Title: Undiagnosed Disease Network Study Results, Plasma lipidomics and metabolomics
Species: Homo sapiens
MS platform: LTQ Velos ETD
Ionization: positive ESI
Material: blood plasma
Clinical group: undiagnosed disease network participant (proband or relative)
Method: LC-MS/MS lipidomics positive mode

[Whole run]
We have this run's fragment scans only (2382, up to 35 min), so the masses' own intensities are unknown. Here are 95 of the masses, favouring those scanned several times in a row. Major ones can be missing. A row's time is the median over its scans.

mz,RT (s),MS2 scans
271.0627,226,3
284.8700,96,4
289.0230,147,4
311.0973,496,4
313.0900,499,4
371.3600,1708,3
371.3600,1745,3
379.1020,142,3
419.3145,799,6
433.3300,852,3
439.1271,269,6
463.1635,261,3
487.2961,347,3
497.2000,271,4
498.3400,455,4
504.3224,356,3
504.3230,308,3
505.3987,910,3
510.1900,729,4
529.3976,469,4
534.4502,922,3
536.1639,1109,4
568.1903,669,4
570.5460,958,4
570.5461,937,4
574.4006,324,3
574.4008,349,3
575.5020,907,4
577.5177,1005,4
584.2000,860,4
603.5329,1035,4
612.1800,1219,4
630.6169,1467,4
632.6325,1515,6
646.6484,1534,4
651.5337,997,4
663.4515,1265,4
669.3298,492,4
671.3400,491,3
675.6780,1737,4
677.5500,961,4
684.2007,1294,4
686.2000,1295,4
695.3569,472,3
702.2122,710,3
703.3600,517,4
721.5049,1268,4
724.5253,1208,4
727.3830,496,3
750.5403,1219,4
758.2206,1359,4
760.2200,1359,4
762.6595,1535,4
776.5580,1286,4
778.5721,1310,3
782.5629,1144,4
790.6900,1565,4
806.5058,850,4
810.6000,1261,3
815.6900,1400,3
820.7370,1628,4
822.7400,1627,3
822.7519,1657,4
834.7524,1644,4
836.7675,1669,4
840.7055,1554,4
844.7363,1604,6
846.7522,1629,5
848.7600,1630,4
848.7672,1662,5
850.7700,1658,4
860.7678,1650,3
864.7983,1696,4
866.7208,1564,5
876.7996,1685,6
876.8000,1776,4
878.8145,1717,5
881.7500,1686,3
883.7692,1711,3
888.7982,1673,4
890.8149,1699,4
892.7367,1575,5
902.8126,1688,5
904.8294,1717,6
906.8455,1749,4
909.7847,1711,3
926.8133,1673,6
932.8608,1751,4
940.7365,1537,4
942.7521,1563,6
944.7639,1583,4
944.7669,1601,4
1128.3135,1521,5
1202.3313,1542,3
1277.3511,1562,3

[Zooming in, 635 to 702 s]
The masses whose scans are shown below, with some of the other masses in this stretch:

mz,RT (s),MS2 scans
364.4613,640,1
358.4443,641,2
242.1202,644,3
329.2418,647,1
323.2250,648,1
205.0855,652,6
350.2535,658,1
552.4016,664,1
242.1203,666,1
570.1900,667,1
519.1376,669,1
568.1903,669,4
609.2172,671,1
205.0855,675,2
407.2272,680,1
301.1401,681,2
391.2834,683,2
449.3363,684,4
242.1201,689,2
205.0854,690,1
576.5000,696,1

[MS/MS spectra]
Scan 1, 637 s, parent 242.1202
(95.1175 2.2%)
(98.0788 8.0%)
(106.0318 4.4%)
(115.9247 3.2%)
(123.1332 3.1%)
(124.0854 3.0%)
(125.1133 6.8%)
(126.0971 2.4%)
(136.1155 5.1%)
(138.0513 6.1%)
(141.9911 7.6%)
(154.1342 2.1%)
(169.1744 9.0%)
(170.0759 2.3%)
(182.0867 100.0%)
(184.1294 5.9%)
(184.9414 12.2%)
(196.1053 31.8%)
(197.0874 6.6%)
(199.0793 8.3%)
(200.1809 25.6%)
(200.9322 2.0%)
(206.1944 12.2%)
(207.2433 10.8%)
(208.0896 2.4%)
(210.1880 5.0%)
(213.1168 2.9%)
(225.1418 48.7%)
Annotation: Tentative composition C12H20NO2S+. This scan alone may not settle the call. Much of the strong signal is not assigned to this ion.

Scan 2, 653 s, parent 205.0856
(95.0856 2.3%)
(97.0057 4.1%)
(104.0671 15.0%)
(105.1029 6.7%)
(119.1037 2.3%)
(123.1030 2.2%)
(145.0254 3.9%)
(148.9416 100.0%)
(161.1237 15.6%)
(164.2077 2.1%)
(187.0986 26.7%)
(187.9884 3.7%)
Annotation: Tentative composition C12H13O3+. This scan alone may not settle the call. Much of the strong signal is not assigned to this ion.

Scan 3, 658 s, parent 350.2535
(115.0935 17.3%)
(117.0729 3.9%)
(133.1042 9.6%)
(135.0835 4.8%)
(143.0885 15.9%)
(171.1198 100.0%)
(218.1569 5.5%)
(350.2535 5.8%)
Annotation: Ranked ion formulas (unconfirmed): C18H40NOS2+, score 0.16. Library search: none.

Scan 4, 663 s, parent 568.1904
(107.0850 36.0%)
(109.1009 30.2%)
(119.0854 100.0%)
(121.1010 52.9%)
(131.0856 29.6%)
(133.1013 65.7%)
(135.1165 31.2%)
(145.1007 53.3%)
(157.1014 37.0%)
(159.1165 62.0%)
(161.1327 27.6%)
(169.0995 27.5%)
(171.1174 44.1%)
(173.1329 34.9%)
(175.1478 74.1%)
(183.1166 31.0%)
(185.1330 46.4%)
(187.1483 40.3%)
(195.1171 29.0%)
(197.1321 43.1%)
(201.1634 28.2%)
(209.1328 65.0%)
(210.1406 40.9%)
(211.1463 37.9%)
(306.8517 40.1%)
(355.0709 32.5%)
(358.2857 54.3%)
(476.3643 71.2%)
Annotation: Reads as siloxane background ion. This scan alone may not settle the call.

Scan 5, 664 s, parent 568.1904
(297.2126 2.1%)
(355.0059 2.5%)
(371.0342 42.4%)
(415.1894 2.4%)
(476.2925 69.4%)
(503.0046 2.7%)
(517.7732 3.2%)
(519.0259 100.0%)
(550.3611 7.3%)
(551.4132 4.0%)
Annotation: Reads as siloxane background ion. This scan alone may not settle the call.

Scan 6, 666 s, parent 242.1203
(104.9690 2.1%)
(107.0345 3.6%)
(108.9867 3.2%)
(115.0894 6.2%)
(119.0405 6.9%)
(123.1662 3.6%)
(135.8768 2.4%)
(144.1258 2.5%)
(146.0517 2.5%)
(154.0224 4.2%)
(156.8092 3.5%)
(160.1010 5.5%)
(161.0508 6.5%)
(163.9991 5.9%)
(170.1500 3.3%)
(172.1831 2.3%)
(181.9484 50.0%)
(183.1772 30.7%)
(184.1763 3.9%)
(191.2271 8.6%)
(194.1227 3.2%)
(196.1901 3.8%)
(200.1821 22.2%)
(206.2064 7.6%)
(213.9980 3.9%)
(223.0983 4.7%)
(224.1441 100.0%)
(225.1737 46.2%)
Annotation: Tentative composition C12H20NO2S+. This scan alone may not settle the call. Much of the strong signal is not assigned to this ion.

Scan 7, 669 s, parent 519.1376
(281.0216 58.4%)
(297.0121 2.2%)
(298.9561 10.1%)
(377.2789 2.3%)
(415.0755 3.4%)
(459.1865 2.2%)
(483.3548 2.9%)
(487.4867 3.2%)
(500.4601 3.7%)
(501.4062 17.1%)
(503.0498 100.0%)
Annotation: Reads as siloxane background ion. This scan alone may not settle the call.

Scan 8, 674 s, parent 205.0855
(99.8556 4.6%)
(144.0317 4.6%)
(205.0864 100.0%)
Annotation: Composition C12H13O3+; not identified further. This scan alone may not settle the call.

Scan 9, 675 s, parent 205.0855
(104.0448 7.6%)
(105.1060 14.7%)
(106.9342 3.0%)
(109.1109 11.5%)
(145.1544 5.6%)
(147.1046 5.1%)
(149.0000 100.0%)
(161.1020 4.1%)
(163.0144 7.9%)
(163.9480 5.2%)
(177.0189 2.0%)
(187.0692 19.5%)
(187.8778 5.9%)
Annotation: Tentative composition C12H13O3+. This scan alone may not settle the call. Much of the strong signal is not assigned to this ion.

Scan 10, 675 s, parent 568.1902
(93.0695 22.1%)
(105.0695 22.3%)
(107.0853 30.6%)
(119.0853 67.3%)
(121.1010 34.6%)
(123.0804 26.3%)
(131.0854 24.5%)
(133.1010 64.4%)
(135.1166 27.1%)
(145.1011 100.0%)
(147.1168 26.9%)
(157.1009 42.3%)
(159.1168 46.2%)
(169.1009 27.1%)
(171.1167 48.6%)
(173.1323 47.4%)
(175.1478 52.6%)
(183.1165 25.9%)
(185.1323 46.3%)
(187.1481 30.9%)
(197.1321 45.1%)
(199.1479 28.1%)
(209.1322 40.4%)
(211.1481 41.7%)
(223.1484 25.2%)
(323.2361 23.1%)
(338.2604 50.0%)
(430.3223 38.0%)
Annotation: Reads as siloxane background ion. This scan alone may not settle the call.

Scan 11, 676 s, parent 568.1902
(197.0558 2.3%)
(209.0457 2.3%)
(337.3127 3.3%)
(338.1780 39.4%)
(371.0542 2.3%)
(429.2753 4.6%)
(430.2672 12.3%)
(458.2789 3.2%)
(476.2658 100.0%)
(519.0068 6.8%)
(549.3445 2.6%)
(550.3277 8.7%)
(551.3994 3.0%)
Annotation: Reads as siloxane background ion. This scan alone may not settle the call.

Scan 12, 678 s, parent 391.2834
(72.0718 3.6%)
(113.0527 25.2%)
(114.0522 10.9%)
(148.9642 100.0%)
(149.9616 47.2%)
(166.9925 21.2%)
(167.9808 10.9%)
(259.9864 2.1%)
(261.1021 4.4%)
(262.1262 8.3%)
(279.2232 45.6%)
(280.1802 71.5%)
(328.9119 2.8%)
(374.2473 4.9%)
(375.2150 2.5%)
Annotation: Tentative composition C24H39O4+. This scan alone may not settle the call. Much of the strong signal is not assigned to this ion.

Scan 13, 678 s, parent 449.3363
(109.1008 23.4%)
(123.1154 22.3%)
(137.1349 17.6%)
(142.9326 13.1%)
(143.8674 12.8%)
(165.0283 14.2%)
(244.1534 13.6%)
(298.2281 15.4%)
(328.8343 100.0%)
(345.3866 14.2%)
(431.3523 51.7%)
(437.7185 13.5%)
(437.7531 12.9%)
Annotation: Composition C26H45N2O4+; not identified further. This scan alone may not settle the call.

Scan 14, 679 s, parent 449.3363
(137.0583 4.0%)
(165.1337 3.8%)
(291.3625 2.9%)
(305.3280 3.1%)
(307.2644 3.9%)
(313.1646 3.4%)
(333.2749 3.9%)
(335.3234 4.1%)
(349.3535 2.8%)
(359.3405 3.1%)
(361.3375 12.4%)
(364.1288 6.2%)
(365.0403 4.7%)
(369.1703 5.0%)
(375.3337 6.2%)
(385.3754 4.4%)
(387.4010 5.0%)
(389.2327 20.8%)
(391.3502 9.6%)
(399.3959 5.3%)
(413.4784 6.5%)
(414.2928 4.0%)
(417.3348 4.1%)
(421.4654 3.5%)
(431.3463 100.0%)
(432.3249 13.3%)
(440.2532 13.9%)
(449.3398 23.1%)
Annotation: Tentative composition C26H45N2O4+. This scan alone may not settle the call. Much of the strong signal is not assigned to this ion.

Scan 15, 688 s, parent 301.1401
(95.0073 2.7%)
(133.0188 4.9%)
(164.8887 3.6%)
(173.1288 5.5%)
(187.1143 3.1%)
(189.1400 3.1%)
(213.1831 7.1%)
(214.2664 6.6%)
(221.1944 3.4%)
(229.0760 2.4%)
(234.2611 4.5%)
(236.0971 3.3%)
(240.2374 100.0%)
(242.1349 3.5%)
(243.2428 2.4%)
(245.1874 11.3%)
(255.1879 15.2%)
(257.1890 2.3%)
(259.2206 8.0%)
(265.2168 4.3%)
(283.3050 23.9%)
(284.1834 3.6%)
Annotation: Composition C16H22NaO4+; not identified further. Another ion of the same compound would help confirm this.

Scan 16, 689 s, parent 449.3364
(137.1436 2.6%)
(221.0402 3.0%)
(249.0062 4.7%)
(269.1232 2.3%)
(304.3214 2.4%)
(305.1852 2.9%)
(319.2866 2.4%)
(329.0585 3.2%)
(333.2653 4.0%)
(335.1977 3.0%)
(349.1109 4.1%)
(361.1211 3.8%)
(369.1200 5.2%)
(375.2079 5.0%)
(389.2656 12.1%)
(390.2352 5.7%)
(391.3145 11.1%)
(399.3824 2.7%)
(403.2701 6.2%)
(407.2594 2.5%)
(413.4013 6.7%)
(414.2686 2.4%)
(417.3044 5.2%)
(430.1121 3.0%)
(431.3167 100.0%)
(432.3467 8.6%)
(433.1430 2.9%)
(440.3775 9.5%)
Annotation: Tentative composition C26H45N2O4+. This scan alone may not settle the call. Much of the strong signal is not assigned to this ion.

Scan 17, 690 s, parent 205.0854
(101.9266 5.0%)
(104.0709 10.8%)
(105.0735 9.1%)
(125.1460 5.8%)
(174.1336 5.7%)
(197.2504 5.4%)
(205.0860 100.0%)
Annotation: Tentative composition C12H13O3+. This scan alone may not settle the call.

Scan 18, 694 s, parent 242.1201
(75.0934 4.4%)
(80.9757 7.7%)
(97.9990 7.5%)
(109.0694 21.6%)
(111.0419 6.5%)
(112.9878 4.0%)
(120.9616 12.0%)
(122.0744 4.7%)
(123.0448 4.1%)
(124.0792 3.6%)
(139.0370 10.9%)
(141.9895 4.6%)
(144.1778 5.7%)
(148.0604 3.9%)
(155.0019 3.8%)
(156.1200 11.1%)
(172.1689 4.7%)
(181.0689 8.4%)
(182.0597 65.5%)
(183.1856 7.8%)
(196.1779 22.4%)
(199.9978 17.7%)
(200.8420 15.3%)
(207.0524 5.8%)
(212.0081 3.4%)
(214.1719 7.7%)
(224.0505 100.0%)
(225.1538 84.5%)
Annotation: Tentative composition C12H20NO2S+. This scan alone may not settle the call. Much of the strong signal is not assigned to this ion.

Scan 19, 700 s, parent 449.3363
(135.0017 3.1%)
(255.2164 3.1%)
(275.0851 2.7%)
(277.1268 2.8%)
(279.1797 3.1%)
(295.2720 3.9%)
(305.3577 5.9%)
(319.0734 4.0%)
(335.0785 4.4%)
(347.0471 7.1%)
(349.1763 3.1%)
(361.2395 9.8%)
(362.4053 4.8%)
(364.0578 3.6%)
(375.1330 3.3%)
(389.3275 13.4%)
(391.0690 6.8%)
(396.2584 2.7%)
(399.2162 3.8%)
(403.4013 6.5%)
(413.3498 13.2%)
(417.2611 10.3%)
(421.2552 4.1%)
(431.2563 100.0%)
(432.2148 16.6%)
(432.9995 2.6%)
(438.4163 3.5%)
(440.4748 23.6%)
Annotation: Tentative composition C26H45N2O4+. This scan alone may not settle the call. Much of the strong signal is not assigned to this ion.

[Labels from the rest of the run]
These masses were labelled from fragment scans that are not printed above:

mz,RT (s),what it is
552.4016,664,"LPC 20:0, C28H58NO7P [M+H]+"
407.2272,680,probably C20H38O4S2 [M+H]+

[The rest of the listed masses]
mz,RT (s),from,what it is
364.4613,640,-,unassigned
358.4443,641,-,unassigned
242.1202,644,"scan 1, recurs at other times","tentatively C12H20NO2S+ (the spectrum may be mixed) (perhaps background, or a peak's tail)"
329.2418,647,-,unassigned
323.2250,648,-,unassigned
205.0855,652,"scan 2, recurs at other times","tentatively C12H13O3+ (the spectrum may be mixed) (perhaps background, or a peak's tail)"
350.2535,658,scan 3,unassigned
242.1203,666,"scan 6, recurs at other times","tentatively C12H20NO2S+ (the spectrum may be mixed) (perhaps background, or a peak's tail)"
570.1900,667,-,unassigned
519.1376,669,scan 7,probably a siloxane background ion
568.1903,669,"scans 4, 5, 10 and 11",probably a siloxane background ion
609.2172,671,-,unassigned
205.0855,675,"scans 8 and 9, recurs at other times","probably C12H13O3+ (perhaps background, or a peak's tail)"
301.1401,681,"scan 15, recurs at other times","probably C16H22NaO4+ (perhaps background, or a peak's tail)"
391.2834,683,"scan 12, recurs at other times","tentatively C24H39O4+ (the spectrum may be mixed) (perhaps background, or a peak's tail)"
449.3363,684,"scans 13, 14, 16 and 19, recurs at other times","probably C26H45N2O4+ (perhaps background, or a peak's tail)"
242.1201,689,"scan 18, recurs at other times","tentatively C12H20NO2S+ (the spectrum may be mixed) (perhaps background, or a peak's tail)"
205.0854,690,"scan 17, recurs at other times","tentatively C12H13O3+ (perhaps background, or a peak's tail)"
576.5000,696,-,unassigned